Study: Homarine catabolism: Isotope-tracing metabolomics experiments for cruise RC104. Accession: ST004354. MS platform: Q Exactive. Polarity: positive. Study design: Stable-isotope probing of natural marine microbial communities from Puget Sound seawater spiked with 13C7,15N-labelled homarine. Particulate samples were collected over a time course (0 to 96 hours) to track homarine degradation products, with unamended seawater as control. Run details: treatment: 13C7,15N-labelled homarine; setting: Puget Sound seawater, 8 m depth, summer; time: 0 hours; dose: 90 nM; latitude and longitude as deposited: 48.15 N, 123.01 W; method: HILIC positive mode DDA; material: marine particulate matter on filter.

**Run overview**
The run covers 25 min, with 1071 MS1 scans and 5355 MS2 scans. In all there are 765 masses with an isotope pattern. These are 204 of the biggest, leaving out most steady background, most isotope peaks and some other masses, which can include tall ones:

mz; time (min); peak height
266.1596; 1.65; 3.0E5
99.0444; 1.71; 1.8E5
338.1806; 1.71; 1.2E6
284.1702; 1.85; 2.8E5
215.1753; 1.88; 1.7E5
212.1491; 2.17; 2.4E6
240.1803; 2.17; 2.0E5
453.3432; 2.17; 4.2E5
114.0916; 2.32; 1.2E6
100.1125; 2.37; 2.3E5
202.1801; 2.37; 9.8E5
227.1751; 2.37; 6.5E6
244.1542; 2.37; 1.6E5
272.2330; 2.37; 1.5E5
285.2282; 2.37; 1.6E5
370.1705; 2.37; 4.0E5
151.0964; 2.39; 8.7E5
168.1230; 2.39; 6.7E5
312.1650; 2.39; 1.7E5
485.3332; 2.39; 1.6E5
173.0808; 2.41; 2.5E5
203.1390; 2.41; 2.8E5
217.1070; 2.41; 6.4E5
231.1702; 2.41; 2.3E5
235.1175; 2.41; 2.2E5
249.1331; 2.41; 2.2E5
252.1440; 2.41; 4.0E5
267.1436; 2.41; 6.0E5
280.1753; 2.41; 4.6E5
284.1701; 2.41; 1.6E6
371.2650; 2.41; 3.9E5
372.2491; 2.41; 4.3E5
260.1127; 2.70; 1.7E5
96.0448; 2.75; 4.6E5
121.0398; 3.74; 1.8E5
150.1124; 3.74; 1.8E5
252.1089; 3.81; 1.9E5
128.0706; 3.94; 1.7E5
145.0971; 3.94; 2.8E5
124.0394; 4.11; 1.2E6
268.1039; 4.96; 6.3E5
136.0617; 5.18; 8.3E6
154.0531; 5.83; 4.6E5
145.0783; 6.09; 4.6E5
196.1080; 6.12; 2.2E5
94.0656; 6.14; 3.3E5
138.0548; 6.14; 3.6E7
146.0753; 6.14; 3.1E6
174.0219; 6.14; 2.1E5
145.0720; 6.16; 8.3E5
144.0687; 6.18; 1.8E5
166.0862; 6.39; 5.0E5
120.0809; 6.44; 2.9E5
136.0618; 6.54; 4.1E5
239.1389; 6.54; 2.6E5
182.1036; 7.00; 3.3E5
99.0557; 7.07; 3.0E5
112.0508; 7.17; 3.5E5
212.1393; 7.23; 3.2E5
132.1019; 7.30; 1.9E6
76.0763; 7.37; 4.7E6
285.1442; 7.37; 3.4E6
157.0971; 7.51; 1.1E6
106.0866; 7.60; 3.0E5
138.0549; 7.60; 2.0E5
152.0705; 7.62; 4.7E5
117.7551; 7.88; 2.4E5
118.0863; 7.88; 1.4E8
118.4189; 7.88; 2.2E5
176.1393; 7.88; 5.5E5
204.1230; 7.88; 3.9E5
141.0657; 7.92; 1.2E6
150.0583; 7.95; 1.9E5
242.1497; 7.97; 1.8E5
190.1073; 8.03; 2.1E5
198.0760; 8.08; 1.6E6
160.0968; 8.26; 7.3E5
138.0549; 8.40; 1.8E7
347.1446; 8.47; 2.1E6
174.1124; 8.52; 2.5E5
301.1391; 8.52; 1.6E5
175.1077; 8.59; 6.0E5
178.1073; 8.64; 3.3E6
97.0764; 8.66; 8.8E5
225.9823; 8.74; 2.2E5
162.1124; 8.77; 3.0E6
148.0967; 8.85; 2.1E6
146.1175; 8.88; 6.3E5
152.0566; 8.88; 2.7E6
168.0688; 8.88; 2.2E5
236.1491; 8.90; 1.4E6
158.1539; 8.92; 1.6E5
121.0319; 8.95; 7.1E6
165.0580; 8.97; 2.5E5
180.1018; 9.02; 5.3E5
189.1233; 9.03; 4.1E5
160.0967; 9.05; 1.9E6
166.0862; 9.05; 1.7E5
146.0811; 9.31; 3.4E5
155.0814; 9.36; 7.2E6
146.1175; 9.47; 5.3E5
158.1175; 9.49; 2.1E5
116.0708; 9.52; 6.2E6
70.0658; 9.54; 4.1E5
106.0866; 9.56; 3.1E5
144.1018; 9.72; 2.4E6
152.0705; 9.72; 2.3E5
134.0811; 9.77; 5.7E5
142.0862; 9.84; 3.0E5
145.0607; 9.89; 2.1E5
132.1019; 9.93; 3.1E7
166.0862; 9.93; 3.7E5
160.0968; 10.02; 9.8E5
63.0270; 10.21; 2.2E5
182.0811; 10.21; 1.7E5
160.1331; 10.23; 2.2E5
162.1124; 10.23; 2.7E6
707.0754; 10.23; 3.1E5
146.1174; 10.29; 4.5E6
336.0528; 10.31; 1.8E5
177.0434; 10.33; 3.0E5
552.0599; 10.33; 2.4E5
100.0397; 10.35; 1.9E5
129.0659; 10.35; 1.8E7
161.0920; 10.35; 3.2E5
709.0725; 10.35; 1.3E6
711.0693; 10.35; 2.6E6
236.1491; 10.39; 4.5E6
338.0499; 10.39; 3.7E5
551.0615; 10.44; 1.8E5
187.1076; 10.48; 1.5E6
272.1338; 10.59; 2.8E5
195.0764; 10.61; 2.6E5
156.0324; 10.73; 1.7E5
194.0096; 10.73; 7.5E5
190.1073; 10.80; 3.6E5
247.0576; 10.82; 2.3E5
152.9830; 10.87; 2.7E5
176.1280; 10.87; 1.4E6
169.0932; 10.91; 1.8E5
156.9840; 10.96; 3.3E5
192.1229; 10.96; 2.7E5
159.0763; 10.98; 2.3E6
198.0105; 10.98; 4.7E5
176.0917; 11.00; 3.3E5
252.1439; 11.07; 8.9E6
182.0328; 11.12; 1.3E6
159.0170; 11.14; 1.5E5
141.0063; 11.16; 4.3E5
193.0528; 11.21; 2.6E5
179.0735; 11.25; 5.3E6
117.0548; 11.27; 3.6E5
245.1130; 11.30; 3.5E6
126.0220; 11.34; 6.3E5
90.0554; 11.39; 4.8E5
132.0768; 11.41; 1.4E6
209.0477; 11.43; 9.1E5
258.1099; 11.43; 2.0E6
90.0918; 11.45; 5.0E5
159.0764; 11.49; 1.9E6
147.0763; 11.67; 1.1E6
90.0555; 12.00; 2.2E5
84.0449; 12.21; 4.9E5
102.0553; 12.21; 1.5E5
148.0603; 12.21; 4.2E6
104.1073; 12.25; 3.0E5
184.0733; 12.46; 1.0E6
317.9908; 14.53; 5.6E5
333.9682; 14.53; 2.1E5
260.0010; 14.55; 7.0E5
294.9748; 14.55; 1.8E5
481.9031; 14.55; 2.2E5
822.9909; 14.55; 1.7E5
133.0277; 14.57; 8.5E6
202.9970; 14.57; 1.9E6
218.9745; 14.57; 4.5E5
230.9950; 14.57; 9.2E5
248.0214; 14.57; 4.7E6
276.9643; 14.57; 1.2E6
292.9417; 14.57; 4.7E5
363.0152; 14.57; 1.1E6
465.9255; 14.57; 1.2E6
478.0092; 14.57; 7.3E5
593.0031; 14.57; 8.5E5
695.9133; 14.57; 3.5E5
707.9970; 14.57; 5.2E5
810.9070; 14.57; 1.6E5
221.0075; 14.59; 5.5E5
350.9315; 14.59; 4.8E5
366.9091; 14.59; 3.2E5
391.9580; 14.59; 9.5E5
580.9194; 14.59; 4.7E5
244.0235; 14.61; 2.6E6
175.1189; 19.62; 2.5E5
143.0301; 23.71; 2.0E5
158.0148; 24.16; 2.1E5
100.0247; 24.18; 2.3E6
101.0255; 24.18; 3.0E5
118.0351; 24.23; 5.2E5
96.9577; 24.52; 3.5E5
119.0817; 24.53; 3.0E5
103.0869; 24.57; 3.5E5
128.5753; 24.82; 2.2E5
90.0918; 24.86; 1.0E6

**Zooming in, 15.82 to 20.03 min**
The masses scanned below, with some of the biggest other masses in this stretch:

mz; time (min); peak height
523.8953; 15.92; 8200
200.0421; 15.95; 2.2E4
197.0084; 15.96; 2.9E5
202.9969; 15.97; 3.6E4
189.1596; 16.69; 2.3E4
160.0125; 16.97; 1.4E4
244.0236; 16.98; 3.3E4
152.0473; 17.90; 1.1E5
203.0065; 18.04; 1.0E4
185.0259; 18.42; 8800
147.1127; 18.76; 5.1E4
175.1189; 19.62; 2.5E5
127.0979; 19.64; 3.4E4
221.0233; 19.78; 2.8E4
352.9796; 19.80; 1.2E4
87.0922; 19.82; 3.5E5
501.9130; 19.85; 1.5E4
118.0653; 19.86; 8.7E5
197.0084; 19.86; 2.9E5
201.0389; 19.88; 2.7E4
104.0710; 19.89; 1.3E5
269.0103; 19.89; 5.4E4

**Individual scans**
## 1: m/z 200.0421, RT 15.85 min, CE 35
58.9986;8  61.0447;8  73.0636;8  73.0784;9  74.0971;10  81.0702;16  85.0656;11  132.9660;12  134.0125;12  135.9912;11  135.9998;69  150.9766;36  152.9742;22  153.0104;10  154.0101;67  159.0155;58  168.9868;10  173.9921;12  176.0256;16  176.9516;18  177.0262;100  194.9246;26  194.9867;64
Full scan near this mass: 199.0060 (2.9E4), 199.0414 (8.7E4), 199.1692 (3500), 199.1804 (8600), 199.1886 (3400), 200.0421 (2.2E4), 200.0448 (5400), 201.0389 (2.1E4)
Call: No confident formula. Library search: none.

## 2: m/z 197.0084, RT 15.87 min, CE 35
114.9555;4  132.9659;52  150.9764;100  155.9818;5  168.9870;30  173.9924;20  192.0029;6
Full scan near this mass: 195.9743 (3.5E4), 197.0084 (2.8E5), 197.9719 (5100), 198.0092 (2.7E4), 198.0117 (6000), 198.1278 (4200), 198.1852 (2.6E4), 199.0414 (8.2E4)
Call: Likely inorganic or metal-containing ion.

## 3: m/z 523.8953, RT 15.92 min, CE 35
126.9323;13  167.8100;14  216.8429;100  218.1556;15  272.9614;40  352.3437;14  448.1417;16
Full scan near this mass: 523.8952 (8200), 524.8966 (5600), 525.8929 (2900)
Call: Likely inorganic or metal-containing ion.

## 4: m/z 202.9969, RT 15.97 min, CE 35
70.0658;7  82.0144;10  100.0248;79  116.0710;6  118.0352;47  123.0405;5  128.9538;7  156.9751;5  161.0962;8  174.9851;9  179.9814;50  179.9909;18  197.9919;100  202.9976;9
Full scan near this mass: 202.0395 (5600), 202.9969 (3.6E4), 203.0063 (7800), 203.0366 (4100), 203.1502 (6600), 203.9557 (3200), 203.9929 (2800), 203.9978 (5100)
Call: Probably not a sample metabolite as such: magnesium adduct ion, MgC4H7N2O4S+.

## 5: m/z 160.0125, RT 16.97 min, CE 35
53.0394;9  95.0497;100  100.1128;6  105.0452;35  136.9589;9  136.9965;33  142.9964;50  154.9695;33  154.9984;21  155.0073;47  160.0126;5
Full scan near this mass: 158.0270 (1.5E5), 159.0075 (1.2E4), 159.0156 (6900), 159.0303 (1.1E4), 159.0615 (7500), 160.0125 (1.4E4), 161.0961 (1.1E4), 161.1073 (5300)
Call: No confident formula. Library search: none.

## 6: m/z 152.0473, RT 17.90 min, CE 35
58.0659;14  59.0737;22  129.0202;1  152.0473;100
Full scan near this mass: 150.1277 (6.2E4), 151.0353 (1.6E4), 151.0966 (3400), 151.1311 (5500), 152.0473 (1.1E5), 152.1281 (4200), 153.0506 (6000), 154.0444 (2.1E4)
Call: Ion C6H11KNO+, likely [M+K]+ of C6H11NO; structure open. Another ion of the same compound would help confirm this.
Peak assignments:
58.0659 = C3H8N+ (C3H3KO lost)
152.0473 = C6H11KNO+ precursor

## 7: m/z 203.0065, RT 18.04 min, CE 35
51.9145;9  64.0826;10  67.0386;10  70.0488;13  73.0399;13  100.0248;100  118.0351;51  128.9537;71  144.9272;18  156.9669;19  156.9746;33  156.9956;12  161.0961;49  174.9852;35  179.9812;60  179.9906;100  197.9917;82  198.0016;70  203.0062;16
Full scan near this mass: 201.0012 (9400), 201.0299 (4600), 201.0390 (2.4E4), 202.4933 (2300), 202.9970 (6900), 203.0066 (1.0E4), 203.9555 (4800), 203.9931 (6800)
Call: No confident formula. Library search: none.

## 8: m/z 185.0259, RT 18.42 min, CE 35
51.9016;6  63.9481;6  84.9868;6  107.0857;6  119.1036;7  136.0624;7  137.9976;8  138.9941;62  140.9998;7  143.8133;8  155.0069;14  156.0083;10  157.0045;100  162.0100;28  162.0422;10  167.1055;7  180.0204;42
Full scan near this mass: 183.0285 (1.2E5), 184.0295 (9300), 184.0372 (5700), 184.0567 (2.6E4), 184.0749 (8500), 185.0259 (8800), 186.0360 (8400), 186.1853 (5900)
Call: No confident formula. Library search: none.

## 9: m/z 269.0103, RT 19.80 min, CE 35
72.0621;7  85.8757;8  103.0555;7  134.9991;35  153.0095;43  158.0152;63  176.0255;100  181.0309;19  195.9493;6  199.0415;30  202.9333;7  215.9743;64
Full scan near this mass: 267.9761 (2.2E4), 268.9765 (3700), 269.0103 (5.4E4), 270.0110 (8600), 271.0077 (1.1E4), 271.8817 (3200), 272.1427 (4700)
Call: Likely metal adduct ion.

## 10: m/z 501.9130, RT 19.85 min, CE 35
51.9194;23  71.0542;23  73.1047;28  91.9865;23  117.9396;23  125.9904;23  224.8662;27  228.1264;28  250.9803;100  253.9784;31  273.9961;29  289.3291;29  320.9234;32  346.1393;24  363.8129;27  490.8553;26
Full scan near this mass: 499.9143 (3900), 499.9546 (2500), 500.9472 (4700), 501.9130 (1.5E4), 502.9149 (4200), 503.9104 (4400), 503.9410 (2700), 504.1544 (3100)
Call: Likely inorganic or metal-containing ion. This scan alone may not settle the call.

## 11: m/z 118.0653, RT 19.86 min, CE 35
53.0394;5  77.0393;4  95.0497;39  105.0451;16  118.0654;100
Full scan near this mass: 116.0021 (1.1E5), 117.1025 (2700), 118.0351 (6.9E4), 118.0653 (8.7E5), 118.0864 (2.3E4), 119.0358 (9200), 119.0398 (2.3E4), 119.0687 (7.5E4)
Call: Tentative composition C8H8N+.

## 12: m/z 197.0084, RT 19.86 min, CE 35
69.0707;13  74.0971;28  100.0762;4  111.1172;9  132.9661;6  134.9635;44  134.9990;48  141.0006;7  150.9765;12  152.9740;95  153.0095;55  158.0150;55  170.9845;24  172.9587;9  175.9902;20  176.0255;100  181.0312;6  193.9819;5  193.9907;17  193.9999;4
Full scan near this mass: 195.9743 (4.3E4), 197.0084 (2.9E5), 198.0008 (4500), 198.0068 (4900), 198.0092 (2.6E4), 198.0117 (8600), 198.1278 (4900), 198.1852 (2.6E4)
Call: Likely inorganic or metal-containing ion. This scan alone may not settle the call.

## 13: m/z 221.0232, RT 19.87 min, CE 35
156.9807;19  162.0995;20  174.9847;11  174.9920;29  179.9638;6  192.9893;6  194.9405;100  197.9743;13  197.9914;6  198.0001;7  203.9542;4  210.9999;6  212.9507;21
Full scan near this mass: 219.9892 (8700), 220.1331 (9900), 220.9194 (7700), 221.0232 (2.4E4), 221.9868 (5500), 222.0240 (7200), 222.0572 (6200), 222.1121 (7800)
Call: Likely inorganic or metal-containing ion.

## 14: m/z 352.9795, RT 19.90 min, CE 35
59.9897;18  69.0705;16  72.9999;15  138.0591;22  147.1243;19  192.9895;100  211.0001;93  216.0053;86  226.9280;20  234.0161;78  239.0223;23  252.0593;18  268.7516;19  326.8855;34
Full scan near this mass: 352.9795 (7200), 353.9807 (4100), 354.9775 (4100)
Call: By mass alone: 147.1243 C5H15N4O+, 69.0705 C5H9+. No confident formula. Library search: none.

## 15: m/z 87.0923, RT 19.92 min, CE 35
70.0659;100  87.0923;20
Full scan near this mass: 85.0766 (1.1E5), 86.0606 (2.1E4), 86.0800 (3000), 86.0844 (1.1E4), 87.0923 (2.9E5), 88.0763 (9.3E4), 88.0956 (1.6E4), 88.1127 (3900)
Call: Ion C4H11N2+, likely [M+H]+ of C4H10N2; structure open.
Candidates for C4H10N2 [M+H]+, with the chance of each:
2-methylprop-1-ene-1,1-diamine, CC(C)=C(N)N (0.11)
1-imino-2-methylpropan-2-amine, CC(C)(N)C=N (0.04)
but-3-ene-1,1-diamine, C=CCC(N)N (0.04)
2-(methylideneamino)propan-2-amine, C=NC(C)(C)N (0.04)
pyrrolidin-3-amine, NC1CCNC1 (0.03)
not listed (0.74)
Peak assignments:
70.0659 = C4H8N+ (NH3 lost)
87.0923 = C4H11N2+ precursor

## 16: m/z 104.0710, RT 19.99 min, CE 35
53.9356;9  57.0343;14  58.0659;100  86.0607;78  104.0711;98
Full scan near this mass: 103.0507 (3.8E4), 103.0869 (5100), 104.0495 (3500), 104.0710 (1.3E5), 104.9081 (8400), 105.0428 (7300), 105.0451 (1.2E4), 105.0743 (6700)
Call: [M+H]+ of C4H9NO2; a weak lead is 3-aminoisobutanoic acid, CC(CN)C(=O)O or something close to it.
Candidates for C4H9NO2 [M+H]+, with the chance of each:
3-aminoisobutanoic acid, CC(CN)C(=O)O (0.36)
not listed (0.64)
Peak assignments:
57.0343 = C3H5O+ (CH5NO lost)
58.0659 = C3H8N+ (CH2O2 lost)
86.0607 = C4H8NO+ (H2O lost)
104.0711 = C4H10NO2+ precursor

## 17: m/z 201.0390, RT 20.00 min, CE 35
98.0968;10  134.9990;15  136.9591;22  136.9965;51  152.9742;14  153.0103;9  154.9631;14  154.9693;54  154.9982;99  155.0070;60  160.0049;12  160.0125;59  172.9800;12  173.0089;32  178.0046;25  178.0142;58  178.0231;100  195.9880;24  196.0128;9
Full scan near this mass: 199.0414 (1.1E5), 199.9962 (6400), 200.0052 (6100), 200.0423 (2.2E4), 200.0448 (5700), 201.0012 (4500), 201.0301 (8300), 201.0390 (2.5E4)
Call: Losses from the precursor: C2H4 to 173.0089, C2H6O to 154.9982. By mass alone: 173.0089 C6H5O6+. No confident formula. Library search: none.

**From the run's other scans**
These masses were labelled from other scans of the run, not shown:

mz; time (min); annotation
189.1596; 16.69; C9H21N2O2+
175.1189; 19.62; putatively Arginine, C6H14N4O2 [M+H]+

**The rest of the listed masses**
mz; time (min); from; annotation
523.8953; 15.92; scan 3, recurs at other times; probably an inorganic or metal-containing ion (perhaps background, or a peak's tail)
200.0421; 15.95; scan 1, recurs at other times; unknown (perhaps background, or a peak's tail)
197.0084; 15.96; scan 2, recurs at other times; probably an inorganic or metal-containing ion (perhaps background, or a peak's tail)
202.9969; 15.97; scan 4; probably a magnesium adduct ion
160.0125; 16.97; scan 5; unknown
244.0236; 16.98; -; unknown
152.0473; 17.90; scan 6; probably C6H11NO [M+K]+
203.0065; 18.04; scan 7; unknown
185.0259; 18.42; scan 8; unknown
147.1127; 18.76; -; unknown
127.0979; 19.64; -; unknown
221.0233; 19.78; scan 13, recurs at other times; probably an inorganic or metal-containing ion (perhaps background, or a peak's tail)
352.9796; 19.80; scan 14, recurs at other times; unknown (perhaps background, or a peak's tail)
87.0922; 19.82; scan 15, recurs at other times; probably C4H10N2 [M+H]+ (perhaps background, or a peak's tail)
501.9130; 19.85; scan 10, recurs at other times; probably an inorganic or metal-containing ion (perhaps background, or a peak's tail)
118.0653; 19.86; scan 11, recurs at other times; tentatively C8H8N+ (perhaps background, or a peak's tail)
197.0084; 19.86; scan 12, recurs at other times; probably an inorganic or metal-containing ion (perhaps background, or a peak's tail)
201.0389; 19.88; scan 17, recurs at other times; unknown (perhaps background, or a peak's tail)
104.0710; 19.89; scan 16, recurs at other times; tentatively 3-aminoisobutanoic acid or an isomer, C4H9NO2 [M+H]+ (perhaps background, or a peak's tail)
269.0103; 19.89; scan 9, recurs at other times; probably a metal adduct ion (perhaps background, or a peak's tail)